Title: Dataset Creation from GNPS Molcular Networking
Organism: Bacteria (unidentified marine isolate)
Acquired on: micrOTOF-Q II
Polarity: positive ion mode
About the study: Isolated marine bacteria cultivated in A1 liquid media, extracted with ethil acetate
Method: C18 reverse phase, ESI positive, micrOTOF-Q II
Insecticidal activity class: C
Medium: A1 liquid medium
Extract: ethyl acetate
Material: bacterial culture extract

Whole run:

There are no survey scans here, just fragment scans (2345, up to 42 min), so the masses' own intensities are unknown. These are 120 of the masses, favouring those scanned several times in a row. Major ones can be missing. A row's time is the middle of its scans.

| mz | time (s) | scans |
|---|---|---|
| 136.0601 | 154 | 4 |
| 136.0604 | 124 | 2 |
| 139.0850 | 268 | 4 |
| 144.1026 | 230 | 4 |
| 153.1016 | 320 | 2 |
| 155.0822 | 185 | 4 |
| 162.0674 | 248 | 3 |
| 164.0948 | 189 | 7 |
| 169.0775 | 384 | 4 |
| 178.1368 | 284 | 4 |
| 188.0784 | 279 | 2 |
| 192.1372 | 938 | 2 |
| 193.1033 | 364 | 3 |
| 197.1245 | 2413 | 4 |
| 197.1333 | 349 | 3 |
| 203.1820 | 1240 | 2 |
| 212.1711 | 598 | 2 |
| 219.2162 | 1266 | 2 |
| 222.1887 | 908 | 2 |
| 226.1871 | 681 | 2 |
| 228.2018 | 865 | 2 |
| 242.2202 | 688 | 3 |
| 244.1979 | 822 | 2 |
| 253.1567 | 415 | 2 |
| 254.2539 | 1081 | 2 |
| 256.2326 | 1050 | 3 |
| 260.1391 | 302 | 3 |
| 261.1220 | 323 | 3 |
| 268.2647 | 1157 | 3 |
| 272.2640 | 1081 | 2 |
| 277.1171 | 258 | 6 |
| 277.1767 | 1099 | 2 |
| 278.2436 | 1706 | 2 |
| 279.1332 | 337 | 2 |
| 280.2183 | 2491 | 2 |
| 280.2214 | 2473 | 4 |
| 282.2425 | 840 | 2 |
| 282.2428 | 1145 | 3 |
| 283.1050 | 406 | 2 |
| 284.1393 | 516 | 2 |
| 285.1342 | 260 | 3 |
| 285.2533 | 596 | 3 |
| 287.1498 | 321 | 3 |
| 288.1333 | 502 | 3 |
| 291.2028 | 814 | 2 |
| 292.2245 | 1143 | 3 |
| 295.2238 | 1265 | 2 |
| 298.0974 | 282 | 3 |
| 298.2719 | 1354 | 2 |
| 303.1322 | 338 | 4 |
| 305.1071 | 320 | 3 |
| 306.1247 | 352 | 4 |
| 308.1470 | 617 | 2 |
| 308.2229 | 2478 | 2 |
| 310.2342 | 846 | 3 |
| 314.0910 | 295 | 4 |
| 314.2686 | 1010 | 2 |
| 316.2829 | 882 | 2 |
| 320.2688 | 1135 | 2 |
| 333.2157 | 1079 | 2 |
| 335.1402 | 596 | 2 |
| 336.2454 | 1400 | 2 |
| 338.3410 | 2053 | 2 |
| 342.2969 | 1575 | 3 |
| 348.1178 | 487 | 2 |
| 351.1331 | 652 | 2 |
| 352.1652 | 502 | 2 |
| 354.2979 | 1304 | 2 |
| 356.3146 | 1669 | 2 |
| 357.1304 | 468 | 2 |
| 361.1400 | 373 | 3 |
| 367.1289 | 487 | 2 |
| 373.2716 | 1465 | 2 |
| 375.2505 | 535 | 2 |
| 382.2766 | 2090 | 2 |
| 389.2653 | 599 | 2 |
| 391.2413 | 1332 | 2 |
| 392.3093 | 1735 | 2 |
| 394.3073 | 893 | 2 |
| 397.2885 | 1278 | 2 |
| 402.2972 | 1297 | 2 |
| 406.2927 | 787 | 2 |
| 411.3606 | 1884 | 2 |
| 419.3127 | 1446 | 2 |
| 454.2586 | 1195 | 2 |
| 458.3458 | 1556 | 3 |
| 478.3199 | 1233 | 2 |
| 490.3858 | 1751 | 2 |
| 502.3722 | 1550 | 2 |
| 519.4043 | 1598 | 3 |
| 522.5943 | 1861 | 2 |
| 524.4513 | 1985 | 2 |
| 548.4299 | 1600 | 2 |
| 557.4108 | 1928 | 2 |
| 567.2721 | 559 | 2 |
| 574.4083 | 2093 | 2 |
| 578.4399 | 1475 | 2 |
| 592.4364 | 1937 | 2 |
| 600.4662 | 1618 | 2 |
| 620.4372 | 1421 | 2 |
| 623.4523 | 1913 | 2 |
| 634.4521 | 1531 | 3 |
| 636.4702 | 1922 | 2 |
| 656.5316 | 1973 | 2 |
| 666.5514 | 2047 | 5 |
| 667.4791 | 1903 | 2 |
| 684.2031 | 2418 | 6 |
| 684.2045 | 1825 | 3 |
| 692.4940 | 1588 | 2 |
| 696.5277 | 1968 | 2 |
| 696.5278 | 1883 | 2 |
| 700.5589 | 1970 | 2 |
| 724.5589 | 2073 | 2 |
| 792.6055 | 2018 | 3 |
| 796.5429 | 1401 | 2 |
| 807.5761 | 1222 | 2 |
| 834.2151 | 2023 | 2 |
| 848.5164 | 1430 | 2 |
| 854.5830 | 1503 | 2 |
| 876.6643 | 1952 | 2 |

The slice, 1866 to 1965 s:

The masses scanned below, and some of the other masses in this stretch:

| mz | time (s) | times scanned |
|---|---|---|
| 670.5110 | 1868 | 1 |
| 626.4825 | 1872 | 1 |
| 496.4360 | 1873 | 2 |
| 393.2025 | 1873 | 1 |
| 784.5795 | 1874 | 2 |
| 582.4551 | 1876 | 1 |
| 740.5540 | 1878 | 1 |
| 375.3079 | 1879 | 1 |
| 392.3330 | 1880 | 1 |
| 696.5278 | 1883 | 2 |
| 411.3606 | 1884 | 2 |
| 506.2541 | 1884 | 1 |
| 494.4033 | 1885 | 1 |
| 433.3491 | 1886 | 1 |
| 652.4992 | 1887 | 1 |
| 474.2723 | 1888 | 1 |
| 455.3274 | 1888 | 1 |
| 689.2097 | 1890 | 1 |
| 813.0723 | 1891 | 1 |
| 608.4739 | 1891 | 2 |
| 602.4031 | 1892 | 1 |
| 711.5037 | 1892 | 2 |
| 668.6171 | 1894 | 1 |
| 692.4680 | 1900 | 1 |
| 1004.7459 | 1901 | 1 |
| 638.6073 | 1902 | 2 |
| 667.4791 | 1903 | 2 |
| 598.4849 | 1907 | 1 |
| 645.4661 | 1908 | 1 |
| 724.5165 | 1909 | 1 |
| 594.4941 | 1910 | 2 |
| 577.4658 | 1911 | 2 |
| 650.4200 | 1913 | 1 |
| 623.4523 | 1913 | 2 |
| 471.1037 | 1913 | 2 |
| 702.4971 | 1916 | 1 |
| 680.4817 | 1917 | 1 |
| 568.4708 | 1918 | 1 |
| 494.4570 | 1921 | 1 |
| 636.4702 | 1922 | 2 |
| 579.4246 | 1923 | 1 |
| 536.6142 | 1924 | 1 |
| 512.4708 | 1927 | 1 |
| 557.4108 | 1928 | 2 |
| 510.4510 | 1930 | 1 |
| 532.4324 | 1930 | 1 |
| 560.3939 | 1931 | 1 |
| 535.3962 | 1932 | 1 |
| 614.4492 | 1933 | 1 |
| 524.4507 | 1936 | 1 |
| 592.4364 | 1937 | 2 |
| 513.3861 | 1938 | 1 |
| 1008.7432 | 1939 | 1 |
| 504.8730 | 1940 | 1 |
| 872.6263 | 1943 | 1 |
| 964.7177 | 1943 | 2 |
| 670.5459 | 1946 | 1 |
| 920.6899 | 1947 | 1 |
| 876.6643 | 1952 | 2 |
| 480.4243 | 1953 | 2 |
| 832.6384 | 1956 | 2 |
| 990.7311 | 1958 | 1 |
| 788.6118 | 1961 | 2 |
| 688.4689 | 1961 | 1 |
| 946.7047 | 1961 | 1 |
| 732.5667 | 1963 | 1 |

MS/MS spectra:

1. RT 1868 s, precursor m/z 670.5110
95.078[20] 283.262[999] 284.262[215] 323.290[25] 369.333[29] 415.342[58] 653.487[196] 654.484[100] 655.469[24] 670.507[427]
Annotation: [M+NH4]+ of C34H68O11; a weak lead is CCCCCCCCCCCCCCCC(=O)OCCOCCOCCOCCOCCOCCOCCOCCOCCO or something close to it. (p = 0.67). Likely class: Fatty Acyls.
Assigned peaks: 283.262 = C18H35O2+; 653.487 = C34H69O11+; 670.507 = C34H72NO11+ (precursor)

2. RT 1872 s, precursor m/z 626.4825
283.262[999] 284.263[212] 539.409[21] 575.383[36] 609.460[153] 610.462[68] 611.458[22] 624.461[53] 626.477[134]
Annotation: Likely CCCCCCCCCCCCCCCC(=O)OCCOCCOCCOCCOCCOCCOCCOCCO or a close isomer (C32H64O10, [M+NH4]+). (p = 0.73).
Assigned peaks: 283.262 = C18H35O2+; 609.460 = C32H65O10+; 626.477 = C32H68NO10+ (precursor)

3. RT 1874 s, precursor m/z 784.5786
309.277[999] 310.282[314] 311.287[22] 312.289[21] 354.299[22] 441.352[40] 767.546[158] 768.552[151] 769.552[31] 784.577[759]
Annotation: Ion C40H82NO13+, likely [M+NH4]+ of C40H78O13; structure open. (p = 0.79).
Assigned peaks: 309.277 = C20H37O2+; 767.546 = C40H79O13+; 784.577 = C40H82NO13+ (precursor)
Candidates for C40H78O13 [M+NH4]+, with the chance of each: CCCCCCCCC=CCCCCCCCC(=O)OCCOCCOCCOCCOCCOCCOCCOCCOCCOCCOCCO (in silico): 0.20; other: 0.80

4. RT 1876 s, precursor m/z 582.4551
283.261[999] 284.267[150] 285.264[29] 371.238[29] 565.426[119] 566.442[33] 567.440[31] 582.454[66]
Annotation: Likely CCCCCCCCCCCCCCCC(=O)OCCOCCOCCOCCOCCOCCOCCO or a close isomer (C30H60O9, [M+NH4]+). (p = 0.74). Likely class: Fatty Acyls.
Assigned peaks: 283.261 = C18H35O2+; 565.426 = C30H61O9+; 582.454 = C30H64NO9+ (precursor)

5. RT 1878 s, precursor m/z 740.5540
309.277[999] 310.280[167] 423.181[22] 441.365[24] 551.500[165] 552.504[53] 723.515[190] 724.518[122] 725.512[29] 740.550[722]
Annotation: Ion C38H78NO12+, likely [M+NH4]+ of C38H74O12; structure open. (p = 0.91). Likely class: Fatty Acyls.
Assigned peaks: 309.277 = C20H37O2+; 551.500 = C35H67O4+; 723.515 = C38H75O12+; 724.518 = C37H74NO12+; 740.550 = C38H78NO12+ (precursor)
Candidates for C38H74O12 [M+NH4]+, with the chance of each: CCCCCCCCC=CCCCCCCCC(=O)OCCOCCOCCOCCOCCOCCOCCOCCOCCOCCO (in silico): 0.19; other: 0.81

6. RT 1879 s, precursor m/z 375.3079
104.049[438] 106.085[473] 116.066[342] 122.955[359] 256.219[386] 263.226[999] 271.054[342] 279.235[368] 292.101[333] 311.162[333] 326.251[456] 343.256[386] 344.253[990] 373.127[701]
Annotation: By mass alone: 106.085 C4H12NO2+.

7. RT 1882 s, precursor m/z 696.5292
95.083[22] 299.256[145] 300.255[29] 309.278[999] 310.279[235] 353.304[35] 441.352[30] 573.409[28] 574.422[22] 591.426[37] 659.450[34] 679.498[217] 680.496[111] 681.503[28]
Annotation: Ion C36H74NO11+, likely [M+NH4]+ of C36H70O11; structure open. (p = 0.91).
Assigned peaks: 299.256 = C18H35O3+; 309.278 = C20H37O2+; 679.498 = C36H71O11+; 680.496 = C35H70NO11+
Candidates for C36H70O11 [M+NH4]+, with the chance of each: CCCCCCCCC=CCCCCCCCC(=O)OCCOCCOCCOCCOCCOCCOCCOCCOCCO: 0.53; other: 0.47

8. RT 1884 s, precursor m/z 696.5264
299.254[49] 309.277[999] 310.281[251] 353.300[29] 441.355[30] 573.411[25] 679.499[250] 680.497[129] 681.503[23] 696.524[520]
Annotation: [M+NH4]+ of C36H70O11; a weak lead is CCCCCCCCC=CCCCCCCCC(=O)OCCOCCOCCOCCOCCOCCOCCOCCOCCO or something close to it. (p = 0.56). Likely class: Fatty Acyls.
Assigned peaks: 299.254 = C18H35O3+; 309.277 = C20H37O2+; 679.499 = C36H71O11+; 680.497 = C35H70NO11+; 696.524 = C36H74NO11+ (precursor)

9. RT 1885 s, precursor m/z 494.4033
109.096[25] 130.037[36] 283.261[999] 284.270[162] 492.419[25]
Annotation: Composition C26H56NO7+; not identified further. Much of the strong signal is not assigned to this ion.

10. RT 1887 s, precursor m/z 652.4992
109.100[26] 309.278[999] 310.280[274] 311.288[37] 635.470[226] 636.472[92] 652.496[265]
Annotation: [M+NH4]+ of C34H66O10; a weak lead is CCCCCCCCC=CCCCCCCCC(=O)OCCOCCOCCOCCOCCOCCOCCOCCO or something close to it. (p = 0.60). Likely class: Fatty Acyls.
Assigned peaks: 309.278 = C20H37O2+; 635.470 = C34H67O10+; 652.496 = C34H70NO10+ (precursor)

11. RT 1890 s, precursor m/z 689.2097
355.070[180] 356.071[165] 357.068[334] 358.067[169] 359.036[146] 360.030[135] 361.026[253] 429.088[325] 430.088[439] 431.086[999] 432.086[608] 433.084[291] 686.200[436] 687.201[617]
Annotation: Formula candidates: C26H41O21+, score 0.13.

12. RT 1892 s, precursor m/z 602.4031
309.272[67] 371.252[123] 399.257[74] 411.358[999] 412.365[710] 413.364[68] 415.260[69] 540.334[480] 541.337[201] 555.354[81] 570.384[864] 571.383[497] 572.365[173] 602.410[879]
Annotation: Formula candidates: C28H61NO10P+, score 0.17.

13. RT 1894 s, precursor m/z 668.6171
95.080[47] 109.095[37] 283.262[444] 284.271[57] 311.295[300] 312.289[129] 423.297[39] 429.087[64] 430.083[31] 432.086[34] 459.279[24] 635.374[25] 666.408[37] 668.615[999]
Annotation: Formula candidates: C41H82NO5+, score 0.38.

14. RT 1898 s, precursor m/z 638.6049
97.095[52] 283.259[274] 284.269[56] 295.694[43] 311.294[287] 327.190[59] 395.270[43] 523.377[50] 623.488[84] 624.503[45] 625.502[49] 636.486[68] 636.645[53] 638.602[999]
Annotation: Tentative composition C40H80NO4+. This scan alone may not settle the call.

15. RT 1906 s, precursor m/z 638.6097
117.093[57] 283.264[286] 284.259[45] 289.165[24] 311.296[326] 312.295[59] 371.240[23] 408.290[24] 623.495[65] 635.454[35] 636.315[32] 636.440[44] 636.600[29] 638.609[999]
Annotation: Composition C40H80NO4+; not identified further. (p = 0.93).
Assigned peaks: 283.264 = C18H35O2+; 284.259 = C17H34NO2+; 311.296 = C20H39O2+; 638.609 = C40H80NO4+ (precursor)

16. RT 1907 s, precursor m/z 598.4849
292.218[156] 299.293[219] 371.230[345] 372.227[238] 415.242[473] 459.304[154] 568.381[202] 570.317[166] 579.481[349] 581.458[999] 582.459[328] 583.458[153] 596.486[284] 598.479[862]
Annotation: Precursor loses NH3 to 581.458.

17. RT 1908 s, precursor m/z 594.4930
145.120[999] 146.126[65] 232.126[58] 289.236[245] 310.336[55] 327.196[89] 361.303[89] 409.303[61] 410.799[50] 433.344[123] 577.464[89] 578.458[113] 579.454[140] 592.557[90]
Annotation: Composition C32H68NO8+; not identified further. This scan alone may not settle the call. Much of the strong signal is not assigned to this ion.

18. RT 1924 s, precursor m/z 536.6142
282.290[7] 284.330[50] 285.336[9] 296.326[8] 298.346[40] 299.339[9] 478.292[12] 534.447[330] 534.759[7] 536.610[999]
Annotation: Tentative composition C37H78N+.

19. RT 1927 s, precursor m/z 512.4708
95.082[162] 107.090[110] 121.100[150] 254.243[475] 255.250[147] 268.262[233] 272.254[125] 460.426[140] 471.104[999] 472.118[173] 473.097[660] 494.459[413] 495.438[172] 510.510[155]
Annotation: Precursor loses NH3 to 495.438, H2O to 494.459.

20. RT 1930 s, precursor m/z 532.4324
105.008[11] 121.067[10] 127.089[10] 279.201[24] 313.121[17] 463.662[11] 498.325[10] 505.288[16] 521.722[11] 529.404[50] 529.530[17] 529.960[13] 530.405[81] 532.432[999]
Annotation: Unknown.

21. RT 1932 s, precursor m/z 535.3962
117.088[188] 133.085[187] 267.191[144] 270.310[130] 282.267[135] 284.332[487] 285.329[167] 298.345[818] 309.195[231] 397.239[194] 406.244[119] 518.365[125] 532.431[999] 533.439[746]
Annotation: Precursor loses NH3 to 518.365.

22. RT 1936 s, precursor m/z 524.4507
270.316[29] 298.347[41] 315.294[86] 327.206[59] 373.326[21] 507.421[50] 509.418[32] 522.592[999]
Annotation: Tentative composition C28H62NO7+. Much of the strong signal is not assigned to this ion.

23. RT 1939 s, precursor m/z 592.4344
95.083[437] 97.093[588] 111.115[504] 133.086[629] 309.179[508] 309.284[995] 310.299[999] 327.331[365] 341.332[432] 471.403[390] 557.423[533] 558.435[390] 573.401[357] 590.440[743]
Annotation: By mass alone: 111.115 C8H15+.

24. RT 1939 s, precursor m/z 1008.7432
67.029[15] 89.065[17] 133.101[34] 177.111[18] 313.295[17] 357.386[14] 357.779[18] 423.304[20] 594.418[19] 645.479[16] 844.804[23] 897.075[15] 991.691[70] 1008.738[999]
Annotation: By mass alone: 67.029 C3H3N2+.

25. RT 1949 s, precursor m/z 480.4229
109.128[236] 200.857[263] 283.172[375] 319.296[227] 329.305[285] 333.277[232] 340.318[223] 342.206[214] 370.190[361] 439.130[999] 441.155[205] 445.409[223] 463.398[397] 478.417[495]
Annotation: Precursor loses NH3 to 463.398.

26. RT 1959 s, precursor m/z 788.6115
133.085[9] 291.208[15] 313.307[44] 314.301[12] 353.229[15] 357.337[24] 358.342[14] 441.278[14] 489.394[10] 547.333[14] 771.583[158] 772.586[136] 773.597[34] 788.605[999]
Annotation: Tentative composition C40H86NO13+. (p = 0.77).
Assigned peaks: 133.085 = C6H13O3+; 291.208 = C22H27+; 313.307 = C20H41O2+; 314.301 = C19H40NO2+; 353.229 = C20H33O5+; 547.333 = C24H51O13+; 771.583 = C40H83O13+; 788.605 = C40H86NO13+ (precursor)
Candidates for C40H82O13 [M+NH4]+, with the chance of each: CCCCCCCCCCCCCCCCOCCOCCOCCOCCOCCOCCOCCOCCOCCOCCOCCOCCO: 0.46; CCCCCCCCC(CCCCCC)COCCOCCOCCOCCOCCOCCOCCOCCOCCOCCOCCOCCO: 0.06; CCCCCCCCCCCCC(CC)COCCOCCOCCOCCOCCOCCOCCOCCOCCOCCOCCOCCO: 0.03; other: 0.45

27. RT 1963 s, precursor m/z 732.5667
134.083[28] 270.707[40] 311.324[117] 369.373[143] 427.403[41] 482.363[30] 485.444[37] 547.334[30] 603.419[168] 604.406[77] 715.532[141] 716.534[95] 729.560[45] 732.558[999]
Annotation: Precursor loses NH3 to 715.532.

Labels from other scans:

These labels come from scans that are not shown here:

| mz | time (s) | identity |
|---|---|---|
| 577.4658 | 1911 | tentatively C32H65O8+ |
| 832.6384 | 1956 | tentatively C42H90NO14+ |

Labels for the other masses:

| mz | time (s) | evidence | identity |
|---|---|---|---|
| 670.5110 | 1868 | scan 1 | tentatively CCCCCCCCCCCCCCCC(=O)OCCOCCOCCOCCOCCOCCOCCOCCOCCO or an isomer, C34H68O11 [M+NH4]+, usually a lab contaminant |
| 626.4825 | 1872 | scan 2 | likely CCCCCCCCCCCCCCCC(=O)OCCOCCOCCOCCOCCOCCOCCOCCO or an isomer, C32H64O10 [M+NH4]+, usually a lab contaminant |
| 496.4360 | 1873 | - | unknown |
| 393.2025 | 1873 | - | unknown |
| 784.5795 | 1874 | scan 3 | probably C40H78O13 [M+NH4]+, in a PEG-type series, so probably a contaminant |
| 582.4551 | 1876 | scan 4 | likely CCCCCCCCCCCCCCCC(=O)OCCOCCOCCOCCOCCOCCOCCO or an isomer, C30H60O9 [M+NH4]+, usually a lab contaminant |
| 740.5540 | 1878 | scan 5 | probably C38H74O12 [M+NH4]+, in a PEG-type series, so probably a contaminant |
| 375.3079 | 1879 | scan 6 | unknown |
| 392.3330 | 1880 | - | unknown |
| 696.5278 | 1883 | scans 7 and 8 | tentatively CCCCCCCCC=CCCCCCCCC(=O)OCCOCCOCCOCCOCCOCCOCCOCCOCCO or an isomer, C36H70O11 [M+NH4]+, usually a lab contaminant |
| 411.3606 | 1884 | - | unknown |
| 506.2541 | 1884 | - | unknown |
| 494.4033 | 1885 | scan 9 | probably C26H56NO7+ (the spectrum may be mixed) |
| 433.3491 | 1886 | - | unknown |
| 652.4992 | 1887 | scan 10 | tentatively CCCCCCCCC=CCCCCCCCC(=O)OCCOCCOCCOCCOCCOCCOCCOCCO or an isomer, C34H66O10 [M+NH4]+, usually a lab contaminant |
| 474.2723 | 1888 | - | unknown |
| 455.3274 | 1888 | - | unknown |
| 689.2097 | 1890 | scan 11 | unknown |
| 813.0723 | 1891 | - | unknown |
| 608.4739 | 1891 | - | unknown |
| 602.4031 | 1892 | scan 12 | unknown |
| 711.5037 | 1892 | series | probably a PEG-type polymer or detergent, in a series 44.026 Da apart in neutral mass |
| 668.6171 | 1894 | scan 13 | unknown |
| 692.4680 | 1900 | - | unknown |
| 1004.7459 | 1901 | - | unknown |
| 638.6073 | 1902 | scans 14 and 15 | tentatively C40H80NO4+ |
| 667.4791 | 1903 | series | probably a PEG-type polymer or detergent, in a series 44.026 Da apart in neutral mass |
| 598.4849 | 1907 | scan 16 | unknown |
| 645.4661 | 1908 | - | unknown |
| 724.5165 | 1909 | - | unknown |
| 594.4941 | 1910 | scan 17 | probably C32H68NO8+ (the spectrum may be mixed) |
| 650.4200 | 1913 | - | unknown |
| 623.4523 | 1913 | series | probably a PEG-type polymer or detergent, in a series 44.026 Da apart in neutral mass |
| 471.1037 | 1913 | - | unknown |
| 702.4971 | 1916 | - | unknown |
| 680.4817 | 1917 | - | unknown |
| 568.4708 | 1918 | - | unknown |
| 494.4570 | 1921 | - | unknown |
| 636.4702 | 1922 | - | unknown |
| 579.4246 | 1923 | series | probably a PEG-type polymer or detergent, in a series 44.026 Da apart in neutral mass |
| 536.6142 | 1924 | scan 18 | tentatively C37H78N+ |
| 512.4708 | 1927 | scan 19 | unknown |
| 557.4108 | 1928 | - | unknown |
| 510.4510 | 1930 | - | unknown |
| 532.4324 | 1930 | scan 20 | unknown |
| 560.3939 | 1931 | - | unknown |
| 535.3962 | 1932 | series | probably a PEG-type polymer or detergent, in a series 44.026 Da apart in neutral mass |
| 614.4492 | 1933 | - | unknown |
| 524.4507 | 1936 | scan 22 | tentatively C28H62NO7+ (the spectrum may be mixed) |
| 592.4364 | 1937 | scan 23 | unknown |
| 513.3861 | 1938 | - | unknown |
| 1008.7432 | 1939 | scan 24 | unknown |
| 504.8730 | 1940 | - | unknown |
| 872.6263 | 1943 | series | probably a PEG-type polymer or detergent, in a series 44.026 Da apart in neutral mass |
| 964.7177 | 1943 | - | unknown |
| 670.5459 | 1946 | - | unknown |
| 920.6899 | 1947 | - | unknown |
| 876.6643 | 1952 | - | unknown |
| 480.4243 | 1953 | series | probably a PEG-type polymer or detergent, in a series 44.026 Da apart in neutral mass |
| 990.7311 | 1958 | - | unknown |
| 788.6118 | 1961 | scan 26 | tentatively C40H86NO13+ |
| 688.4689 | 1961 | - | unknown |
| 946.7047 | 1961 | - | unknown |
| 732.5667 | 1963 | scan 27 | unknown |